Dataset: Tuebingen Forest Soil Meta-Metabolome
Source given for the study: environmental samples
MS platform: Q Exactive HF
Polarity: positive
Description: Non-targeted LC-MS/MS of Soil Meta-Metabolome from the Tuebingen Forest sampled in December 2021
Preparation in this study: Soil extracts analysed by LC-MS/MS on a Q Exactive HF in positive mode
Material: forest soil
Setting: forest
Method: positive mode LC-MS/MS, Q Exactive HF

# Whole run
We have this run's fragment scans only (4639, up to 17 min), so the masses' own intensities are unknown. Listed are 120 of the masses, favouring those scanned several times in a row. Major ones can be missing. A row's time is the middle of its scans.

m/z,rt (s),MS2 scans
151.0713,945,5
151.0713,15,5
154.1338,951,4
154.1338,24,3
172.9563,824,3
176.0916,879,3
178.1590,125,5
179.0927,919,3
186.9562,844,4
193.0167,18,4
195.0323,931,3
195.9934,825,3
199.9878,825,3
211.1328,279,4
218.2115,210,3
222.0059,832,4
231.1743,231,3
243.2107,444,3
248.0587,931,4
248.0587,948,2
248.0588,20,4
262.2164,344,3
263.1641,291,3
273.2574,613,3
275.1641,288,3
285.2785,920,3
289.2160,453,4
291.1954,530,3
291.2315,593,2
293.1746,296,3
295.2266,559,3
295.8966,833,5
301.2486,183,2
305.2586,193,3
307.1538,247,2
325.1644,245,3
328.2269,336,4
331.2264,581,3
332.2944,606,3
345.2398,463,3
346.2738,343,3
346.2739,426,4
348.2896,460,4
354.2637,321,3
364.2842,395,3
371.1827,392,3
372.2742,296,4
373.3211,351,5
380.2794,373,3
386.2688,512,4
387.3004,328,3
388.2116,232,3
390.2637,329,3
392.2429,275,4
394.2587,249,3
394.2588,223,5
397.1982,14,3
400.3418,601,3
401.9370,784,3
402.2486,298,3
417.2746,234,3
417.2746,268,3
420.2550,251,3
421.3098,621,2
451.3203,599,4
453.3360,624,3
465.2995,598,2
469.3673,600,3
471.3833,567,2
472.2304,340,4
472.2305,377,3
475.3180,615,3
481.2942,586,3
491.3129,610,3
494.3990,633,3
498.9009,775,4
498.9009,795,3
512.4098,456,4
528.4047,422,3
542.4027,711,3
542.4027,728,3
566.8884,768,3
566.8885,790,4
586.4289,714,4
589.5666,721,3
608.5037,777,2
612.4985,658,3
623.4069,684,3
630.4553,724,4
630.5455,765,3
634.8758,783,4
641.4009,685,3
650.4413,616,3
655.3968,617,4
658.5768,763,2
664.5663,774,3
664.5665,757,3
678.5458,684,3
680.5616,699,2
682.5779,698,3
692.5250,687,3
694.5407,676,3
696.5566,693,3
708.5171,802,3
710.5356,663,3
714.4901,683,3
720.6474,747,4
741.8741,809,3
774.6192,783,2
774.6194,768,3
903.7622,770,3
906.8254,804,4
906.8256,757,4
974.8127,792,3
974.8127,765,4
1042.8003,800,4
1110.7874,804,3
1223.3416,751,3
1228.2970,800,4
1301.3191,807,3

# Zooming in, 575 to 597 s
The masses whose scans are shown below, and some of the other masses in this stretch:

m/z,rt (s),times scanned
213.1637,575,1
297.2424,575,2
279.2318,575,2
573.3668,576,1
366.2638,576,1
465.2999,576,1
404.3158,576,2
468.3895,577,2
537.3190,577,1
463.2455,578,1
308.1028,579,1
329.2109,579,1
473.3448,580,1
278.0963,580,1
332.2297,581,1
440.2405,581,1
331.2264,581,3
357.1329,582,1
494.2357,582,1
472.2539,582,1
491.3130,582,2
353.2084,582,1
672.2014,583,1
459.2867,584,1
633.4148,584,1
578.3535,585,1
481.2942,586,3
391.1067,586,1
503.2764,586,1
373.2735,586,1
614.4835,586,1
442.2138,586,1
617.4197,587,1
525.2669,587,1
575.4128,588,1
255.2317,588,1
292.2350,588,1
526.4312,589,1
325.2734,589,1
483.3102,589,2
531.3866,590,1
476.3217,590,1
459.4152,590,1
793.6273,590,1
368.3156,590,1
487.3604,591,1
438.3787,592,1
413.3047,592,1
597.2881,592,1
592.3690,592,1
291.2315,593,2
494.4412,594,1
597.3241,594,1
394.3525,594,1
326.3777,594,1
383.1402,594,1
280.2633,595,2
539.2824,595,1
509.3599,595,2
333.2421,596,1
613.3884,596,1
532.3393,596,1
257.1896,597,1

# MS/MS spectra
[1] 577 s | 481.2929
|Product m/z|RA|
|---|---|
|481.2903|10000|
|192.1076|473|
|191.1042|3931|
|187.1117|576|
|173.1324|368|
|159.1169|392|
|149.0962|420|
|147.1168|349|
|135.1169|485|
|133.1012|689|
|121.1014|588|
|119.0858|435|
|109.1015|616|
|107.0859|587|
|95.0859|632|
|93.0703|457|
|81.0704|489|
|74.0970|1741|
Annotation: Fragments with one fitting formula: 149.0962 C10H13O+, 119.0858 C9H11+, 109.1015 C8H13+, 107.0859 C8H11+, 95.0859 C7H11+, 93.0703 C7H9+, 81.0704 C6H9+. Formula: undetermined. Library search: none.

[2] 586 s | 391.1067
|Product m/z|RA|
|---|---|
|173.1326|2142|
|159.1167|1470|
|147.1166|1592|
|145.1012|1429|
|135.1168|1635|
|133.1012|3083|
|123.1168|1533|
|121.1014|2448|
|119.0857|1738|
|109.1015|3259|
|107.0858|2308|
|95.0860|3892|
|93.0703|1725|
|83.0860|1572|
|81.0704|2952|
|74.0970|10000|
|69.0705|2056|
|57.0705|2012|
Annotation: Ion formula C21H21NaO4P+; adduct and structure open. Likely class: Organic phosphoric acids and derivatives. Another ion of the same compound would help confirm this.
Annotated peaks: 57.0705 C4H9+ | 69.0705 C5H9+ | 81.0704 C6H9+ | 83.0860 C6H11+ | 93.0703 C7H9+ | 95.0860 C7H11+ | 107.0858 C8H11+ | 109.1015 C8H13+ | 119.0857 C9H11+

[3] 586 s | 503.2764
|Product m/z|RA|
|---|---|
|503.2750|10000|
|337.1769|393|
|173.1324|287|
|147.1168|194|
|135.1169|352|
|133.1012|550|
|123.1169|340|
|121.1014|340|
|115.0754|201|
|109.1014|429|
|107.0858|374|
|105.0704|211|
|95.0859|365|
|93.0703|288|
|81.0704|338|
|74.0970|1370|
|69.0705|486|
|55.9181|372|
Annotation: Fragments with one fitting formula: 115.0754 C6H11O2+, 109.1014 C8H13+, 107.0858 C8H11+, 105.0704 C8H9+, 95.0859 C7H11+, 93.0703 C7H9+, 81.0704 C6H9+, 74.0970 C4H12N+. Formula: undetermined. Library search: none.

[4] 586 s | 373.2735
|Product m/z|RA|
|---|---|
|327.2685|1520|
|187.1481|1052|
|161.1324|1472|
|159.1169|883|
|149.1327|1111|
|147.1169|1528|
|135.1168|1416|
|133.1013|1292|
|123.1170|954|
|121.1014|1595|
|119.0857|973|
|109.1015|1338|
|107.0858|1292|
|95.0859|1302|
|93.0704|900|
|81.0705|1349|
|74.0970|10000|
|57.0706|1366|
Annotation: Ion formula C24H37O3+; adduct and structure open.
Annotated peaks: 57.0706 C4H9+ | 81.0705 C6H9+ | 93.0704 C7H9+ | 95.0859 C7H11+ | 107.0858 C8H11+ | 109.1015 C8H13+ | 119.0857 C9H11+ | 149.1327 C11H17+ | 161.1324 C12H17+ | 187.1481 C14H19+ | 327.2685 C23H35O+ loss of CH2O2

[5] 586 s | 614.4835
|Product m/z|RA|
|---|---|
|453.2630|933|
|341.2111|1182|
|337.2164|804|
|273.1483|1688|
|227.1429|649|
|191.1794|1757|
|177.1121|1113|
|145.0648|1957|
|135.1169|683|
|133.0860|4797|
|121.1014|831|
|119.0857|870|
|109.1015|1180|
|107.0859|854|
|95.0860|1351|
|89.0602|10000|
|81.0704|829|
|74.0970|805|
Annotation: Tentative composition C31H68NO10+.
Annotated peaks: 81.0704 C6H9+ | 89.0602 C4H9O2+ | 95.0860 C7H11+ | 107.0859 C8H11+ | 109.1015 C8H13+ | 119.0857 C9H11+ | 145.0648 C10H9O+ | 177.1121 C8H17O4+ | 191.1794 C14H23+ | 227.1429 C16H19O+ | 273.1483 C17H21O3+
Possible structures for C31H64O10 [M+NH4]+ (probability): CCCCCCCCCCCCCOCCOCCOCCOCCOCCOCCOCCOCCOCCO: 0.14 | other: 0.86

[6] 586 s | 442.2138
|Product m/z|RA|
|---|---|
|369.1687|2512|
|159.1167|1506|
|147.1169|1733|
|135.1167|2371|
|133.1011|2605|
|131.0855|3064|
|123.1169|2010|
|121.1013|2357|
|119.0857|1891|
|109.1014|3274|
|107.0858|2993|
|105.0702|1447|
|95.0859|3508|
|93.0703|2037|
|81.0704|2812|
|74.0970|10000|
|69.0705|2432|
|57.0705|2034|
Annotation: Fragments with one fitting formula: 119.0857 C9H11+, 109.1014 C8H13+, 107.0858 C8H11+, 105.0702 C8H9+, 95.0859 C7H11+, 93.0703 C7H9+, 81.0704 C6H9+, 74.0970 C4H12N+. Formula candidates: C25H33NO4P+ 0.22. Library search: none.

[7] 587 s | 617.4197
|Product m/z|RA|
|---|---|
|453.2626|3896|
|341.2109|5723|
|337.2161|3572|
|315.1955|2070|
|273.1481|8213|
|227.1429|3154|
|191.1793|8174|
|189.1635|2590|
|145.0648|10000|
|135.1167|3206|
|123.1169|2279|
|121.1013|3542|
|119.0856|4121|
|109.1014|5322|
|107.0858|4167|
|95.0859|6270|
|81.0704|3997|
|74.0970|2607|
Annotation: Tentative composition C40H57O5+. This spectrum alone may not be enough to confirm it.
Annotated peaks: 81.0704 C6H9+ | 95.0859 C7H11+ | 107.0858 C8H11+ | 109.1014 C8H13+ | 119.0856 C9H11+ | 145.0648 C10H9O+ | 189.1635 C14H21+ | 191.1793 C14H23+ | 227.1429 C16H19O+ | 273.1481 C17H21O3+ | 315.1955 C20H27O3+ | 337.2161 C23H29O2+ | 341.2109 C22H29O3+

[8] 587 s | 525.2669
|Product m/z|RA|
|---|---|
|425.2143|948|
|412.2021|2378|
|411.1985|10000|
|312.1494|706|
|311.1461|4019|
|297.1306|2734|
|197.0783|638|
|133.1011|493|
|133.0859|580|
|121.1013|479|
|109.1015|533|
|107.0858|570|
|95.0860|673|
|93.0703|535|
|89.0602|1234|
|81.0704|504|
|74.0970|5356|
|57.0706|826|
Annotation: Fragments with one fitting formula: 109.1015 C8H13+, 107.0858 C8H11+, 95.0860 C7H11+, 93.0703 C7H9+, 89.0602 C4H9O2+, 81.0704 C6H9+, 74.0970 C4H12N+. Formula: undetermined. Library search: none.

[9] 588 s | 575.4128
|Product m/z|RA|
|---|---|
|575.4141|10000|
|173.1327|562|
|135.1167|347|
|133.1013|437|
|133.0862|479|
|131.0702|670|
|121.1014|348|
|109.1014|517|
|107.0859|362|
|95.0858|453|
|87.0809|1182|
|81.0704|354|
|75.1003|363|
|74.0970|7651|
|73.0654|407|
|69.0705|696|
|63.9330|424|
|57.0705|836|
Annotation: Tentative composition C29H60NaO9+. Another ion of the same compound would help confirm this.

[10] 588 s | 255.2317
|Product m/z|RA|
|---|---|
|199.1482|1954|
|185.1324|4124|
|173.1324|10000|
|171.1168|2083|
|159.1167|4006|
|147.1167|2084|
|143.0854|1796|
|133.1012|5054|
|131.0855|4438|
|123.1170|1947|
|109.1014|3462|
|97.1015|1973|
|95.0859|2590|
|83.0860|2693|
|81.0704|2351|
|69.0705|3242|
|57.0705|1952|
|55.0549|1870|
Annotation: Ion formula C16H31O2+; adduct and structure open.

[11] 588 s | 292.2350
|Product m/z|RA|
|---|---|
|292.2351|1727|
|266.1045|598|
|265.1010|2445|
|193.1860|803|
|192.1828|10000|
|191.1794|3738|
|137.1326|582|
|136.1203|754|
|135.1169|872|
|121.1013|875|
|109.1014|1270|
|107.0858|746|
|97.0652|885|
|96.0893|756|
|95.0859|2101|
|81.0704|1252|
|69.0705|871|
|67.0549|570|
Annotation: Ion formula C19H31O2+; adduct and structure open. What was isolated is the M+1 isotope of that ion.

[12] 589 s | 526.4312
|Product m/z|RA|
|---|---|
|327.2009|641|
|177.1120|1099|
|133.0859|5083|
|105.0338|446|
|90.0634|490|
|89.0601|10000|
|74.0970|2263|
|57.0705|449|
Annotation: Tentative composition C27H60NO8+. Likely class: Organooxygen compounds.
Annotated peaks: 57.0705 C4H9+ | 105.0338 C7H5O+

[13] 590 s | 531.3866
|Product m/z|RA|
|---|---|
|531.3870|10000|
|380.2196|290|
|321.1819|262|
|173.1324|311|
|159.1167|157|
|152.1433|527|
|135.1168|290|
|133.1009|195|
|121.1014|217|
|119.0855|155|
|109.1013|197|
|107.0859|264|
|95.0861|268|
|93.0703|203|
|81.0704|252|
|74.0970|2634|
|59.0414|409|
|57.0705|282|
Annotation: Ion formula C27H56NaO8+; adduct and structure open. Another ion of the same compound would help confirm this.

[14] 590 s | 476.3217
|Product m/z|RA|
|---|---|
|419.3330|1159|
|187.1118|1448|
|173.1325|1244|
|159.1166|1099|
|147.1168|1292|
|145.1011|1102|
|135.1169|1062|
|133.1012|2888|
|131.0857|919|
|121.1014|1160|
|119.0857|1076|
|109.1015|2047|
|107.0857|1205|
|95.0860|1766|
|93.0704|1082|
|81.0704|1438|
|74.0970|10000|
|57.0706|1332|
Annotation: Formula candidates: C24H46NO8+ 0.74. Under C24H46NO8+: assigned ions: 187.1118 C13H15O+, 119.0857 C9H11+, 109.1015 C8H13+, 107.0857 C8H11+, 95.0860 C7H11+, 93.0704 C7H9+, 81.0704 C6H9+, 57.0706 C4H9+. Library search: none.

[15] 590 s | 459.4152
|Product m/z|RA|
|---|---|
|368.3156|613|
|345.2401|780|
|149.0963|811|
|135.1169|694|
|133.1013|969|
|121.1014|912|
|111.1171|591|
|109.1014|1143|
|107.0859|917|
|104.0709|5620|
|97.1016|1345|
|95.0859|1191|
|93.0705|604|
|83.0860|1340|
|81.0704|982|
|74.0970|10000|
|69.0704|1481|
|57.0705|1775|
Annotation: Fragments with one fitting formula: 149.0963 C10H13O+, 111.1171 C8H15+, 109.1014 C8H13+, 107.0859 C8H11+, 104.0709 C4H10NO2+, 97.1016 C7H13+, 95.0859 C7H11+, 93.0705 C7H9+, 83.0860 C6H11+, 81.0704 C6H9+, 74.0970 C4H12N+, 69.0704 C5H9+. Formula candidates: C26H55N2O4+ 0.27. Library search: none.

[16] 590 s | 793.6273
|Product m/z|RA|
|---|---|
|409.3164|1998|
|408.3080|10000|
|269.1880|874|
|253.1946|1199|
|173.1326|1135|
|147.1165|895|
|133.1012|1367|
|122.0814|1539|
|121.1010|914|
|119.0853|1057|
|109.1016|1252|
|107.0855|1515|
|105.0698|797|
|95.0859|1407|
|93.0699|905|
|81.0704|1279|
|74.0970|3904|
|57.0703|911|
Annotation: Fragments with one fitting formula: 122.0814 C4H12NO3+, 119.0853 C9H11+, 109.1016 C8H13+, 107.0855 C8H11+, 105.0698 C8H9+, 95.0859 C7H11+, 93.0699 C7H9+, 81.0704 C6H9+, 57.0703 C4H9+. Formula: undetermined. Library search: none.

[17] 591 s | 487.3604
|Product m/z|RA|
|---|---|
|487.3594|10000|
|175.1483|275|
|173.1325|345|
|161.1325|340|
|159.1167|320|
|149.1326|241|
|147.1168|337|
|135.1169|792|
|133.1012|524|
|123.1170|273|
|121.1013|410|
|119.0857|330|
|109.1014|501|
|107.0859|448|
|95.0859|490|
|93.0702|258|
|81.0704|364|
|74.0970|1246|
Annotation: Ion C25H52NaO7+, likely [M+Na]+ of C25H52O7; structure open. Likely class: Organooxygen compounds. Another ion of the same compound would help confirm this.
Annotated peaks: 81.0704 C6H9+ | 93.0702 C7H9+ | 95.0859 C7H11+ | 107.0859 C8H11+ | 109.1014 C8H13+ | 119.0857 C9H11+ | 149.1326 C11H17+ | 161.1325 C12H17+ | 175.1483 C13H19+ | 487.3594 precursor

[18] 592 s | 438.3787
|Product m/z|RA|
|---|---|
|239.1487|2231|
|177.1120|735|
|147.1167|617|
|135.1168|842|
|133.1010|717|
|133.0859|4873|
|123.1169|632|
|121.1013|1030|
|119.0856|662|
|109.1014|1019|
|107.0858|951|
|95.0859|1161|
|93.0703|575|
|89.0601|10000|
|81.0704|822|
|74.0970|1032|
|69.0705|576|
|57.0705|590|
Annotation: Ion C23H52NO6+, likely [M+NH4]+ of C23H48O6; structure open. Likely class: Organooxygen compounds. A better scan would help confirm this.
Annotated peaks: 57.0705 C4H9+ | 69.0705 C5H9+ | 81.0704 C6H9+ | 93.0703 C7H9+ | 95.0859 C7H11+ | 107.0858 C8H11+ | 109.1014 C8H13+ | 119.0856 C9H11+ | 239.1487 C10H23O6+
Possible structures for C23H48O6 [M+NH4]+ (probability): 2-[2-[2-[2-(2-tridecoxyethoxy)ethoxy]ethoxy]ethoxy]ethanol, CCCCCCCCCCCCCOCCOCCOCCOCCOCCO: 0.15 | CCCCCCCCCCCC(C)OCCOCCOCCOCCOCCO (in silico): 0.11 | other: 0.74

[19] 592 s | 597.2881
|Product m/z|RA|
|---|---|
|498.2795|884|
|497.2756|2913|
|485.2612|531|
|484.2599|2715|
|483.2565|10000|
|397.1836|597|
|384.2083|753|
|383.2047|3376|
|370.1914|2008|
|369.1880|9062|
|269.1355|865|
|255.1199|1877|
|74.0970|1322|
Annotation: Tentative composition C28H46NaO12+. This spectrum alone may not be enough to confirm it.
Annotated peaks: 255.1199 C11H20NaO5+ | 269.1355 C12H22NaO5+ | 369.1880 C17H30NaO7+ | 383.2047 C18H32NaO7+ | 397.1836 C18H30NaO8+ | 483.2565 C23H40NaO9+ | 497.2756 C26H41O9+

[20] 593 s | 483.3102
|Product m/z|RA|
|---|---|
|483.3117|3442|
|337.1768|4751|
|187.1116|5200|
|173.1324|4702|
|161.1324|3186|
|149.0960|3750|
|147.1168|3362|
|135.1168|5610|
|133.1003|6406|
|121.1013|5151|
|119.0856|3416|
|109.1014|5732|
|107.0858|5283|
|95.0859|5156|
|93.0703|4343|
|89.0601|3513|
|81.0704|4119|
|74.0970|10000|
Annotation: Tentative composition C30H43O5+. This spectrum alone may not be enough to confirm it.
Annotated peaks: 81.0704 C6H9+ | 93.0703 C7H9+ | 95.0859 C7H11+ | 107.0858 C8H11+ | 109.1014 C8H13+ | 119.0856 C9H11+ | 149.0960 C10H13O+ | 161.1324 C12H17+ | 187.1116 C13H15O+ | 483.3117 precursor

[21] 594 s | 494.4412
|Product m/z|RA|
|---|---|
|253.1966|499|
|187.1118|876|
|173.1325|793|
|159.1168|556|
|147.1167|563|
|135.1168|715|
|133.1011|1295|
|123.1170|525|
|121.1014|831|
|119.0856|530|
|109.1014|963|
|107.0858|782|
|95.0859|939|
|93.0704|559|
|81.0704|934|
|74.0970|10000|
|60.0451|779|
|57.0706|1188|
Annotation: Tentative composition C27H60NO6+. A better scan would help confirm this.
Annotated peaks: 57.0706 C4H9+ | 81.0704 C6H9+ | 93.0704 C7H9+ | 95.0859 C7H11+ | 107.0858 C8H11+ | 109.1014 C8H13+ | 119.0856 C9H11+

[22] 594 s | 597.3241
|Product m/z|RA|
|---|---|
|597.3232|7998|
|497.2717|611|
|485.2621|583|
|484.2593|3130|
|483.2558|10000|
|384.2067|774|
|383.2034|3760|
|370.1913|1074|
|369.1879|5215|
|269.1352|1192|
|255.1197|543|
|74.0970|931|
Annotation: Tentative composition C29H50NaO11+.

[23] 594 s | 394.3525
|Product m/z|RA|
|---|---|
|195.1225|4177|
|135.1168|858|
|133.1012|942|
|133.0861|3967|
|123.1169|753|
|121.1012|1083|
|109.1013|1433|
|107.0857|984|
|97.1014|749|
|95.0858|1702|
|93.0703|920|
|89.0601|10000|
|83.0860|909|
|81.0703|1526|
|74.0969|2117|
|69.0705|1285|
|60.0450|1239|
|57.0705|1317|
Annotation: Ion formula C21H48NO5+; adduct and structure open. Likely class: Organooxygen compounds. A better scan would help confirm this.
Annotated peaks: 57.0705 C4H9+ | 69.0705 C5H9+ | 81.0703 C6H9+ | 83.0860 C6H11+ | 93.0703 C7H9+ | 95.0858 C7H11+ | 97.1014 C7H13+ | 107.0857 C8H11+ | 109.1013 C8H13+ | 195.1225 C8H19O5+

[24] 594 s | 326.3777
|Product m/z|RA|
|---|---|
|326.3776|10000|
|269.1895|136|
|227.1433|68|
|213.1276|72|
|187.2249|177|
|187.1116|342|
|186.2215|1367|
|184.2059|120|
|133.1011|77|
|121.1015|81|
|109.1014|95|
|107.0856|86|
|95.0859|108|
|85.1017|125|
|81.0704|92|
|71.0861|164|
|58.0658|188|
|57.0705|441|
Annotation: [M]+ of C22H48N; probably Didecyl-dimethylammonium, CCCCCCCCCC[N+](C)(C)CCCCCCCCCC or a near isomer. Likely class: Organonitrogen compounds.
Annotated peaks: 57.0705 C4H9+ | 58.0658 C3H8N+ | 71.0861 C5H11+ | 85.1017 C6H13+ | 184.2059 C12H26N+ | 186.2215 C12H28N+ | 326.3776 precursor

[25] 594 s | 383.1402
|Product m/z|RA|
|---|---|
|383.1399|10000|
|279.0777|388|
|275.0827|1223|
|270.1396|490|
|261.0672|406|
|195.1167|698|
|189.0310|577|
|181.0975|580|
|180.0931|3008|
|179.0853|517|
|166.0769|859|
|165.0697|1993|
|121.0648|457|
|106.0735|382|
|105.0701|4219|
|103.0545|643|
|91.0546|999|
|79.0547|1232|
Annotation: Tentatively (2,6-dimethylphenyl) bis(2-methylphenyl) phosphate, Cc1ccccc1OP(=O)(Oc1ccccc1C)Oc1c(C)cccc1C or a related isomer (C22H23O4P, [M+H]+). Likely class: Organic phosphoric acids and derivatives.
Annotated peaks: 79.0547 C6H7+ | 91.0546 C7H7+ | 103.0545 C8H7+ | 105.0701 C8H9+ | 121.0648 C8H9O+ | 165.0697 C13H9+ | 179.0853 C14H11+ | 180.0931 C14H12+• | 189.0310 C7H10O4P+ | 195.1167 C15H15+ | 261.0672 C14H14O3P+ | 275.0827 C15H16O3P+ | 279.0777 C14H16O4P+ | 383.1399 precursor
Possible structures for C22H23O4P [M+H]+ (probability): (2,6-dimethylphenyl) bis(2-methylphenyl) phosphate, Cc1ccccc1OP(=O)(Oc1ccccc1C)Oc1c(C)cccc1C: 0.09 | Cc1ccccc1OP(=O)(Oc1ccccc1C)Oc1cccc(C)c1C (in silico): 0.03 | other: 0.88

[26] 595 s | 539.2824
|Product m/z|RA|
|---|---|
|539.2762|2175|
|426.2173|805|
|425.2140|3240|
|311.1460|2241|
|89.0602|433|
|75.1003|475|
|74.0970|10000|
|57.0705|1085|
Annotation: Ion C26H44NaO10+, likely [M+Na]+ of C26H44O10; structure open. Much of the strong signal is not assigned to this ion.

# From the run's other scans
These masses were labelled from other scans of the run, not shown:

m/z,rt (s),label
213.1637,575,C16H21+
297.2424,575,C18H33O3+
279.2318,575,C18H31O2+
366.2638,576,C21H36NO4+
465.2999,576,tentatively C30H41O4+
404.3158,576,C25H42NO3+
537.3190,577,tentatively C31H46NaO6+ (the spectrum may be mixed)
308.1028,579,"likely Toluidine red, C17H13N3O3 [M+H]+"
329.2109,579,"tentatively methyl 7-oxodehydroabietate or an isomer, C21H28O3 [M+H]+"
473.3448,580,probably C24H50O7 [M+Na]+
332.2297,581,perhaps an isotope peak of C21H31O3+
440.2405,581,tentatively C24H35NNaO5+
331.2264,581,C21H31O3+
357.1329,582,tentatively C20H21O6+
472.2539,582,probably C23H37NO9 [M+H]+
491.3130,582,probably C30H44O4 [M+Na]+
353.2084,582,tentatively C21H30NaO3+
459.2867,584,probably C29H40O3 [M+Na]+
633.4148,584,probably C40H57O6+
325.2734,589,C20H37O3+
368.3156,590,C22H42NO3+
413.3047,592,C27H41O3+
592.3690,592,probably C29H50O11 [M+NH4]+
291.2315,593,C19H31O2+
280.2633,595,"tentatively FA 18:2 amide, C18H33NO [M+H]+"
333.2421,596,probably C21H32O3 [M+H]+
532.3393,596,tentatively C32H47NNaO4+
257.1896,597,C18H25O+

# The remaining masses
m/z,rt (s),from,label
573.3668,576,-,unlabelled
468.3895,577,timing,probably [M+NH4]+ of the molecule that gives 473.3448 (C24H50O7)
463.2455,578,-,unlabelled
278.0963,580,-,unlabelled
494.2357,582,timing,probably [M+Na]+ of the molecule that gives 472.2539 (C23H37NO9)
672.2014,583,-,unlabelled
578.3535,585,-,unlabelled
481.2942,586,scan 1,unlabelled
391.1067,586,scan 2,probably C21H21NaO4P+
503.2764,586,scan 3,unlabelled
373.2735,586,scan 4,C24H37O3+
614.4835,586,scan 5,tentatively C31H68NO10+
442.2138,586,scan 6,unlabelled
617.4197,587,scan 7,tentatively C40H57O5+
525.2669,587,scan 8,unlabelled
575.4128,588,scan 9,tentatively C29H60NaO9+
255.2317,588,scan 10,probably C16H31O2+
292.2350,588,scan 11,perhaps an isotope peak of C19H31O2+
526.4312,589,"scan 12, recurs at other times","tentatively C27H60NO8+ (perhaps background, or a peak's tail)"
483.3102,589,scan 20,tentatively C30H43O5+
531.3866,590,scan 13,probably C27H56NaO8+
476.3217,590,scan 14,unlabelled
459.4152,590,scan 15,unlabelled
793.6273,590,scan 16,unlabelled
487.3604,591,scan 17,probably C25H52O7 [M+Na]+
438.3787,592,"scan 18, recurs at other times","probably C23H48O6 [M+NH4]+ (perhaps background, or a peak's tail)"
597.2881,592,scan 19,tentatively C28H46NaO12+
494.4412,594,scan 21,tentatively C27H60NO6+
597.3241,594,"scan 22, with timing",probably [M+Na]+ of the molecule that gives 592.3690 (C29H50O11)
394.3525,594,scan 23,probably C21H48NO5+
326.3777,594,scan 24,"likely Didecyl-dimethylammonium or an isomer, C22H48N [M]+, usually a lab contaminant"
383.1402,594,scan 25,"tentatively (2,6-dimethylphenyl) bis(2-methylphenyl) phosphate or an isomer, C22H23O4P [M+H]+"
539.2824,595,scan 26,probably C26H44O10 [M+Na]+ (the spectrum may be mixed)
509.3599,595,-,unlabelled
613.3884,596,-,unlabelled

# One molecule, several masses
- At 580 s, 2 masses probably come from one molecule, C24H50O7: 473.3448 [M+Na]+ and 468.3895 [M+NH4]+.
- At 582 s, 2 masses probably come from one molecule, C23H37NO9: 472.2539 [M+H]+ and 494.2357 [M+Na]+.
- At 592 s, 2 masses probably come from one molecule, C29H50O11: 592.3690 [M+NH4]+ and 597.3241 [M+Na]+.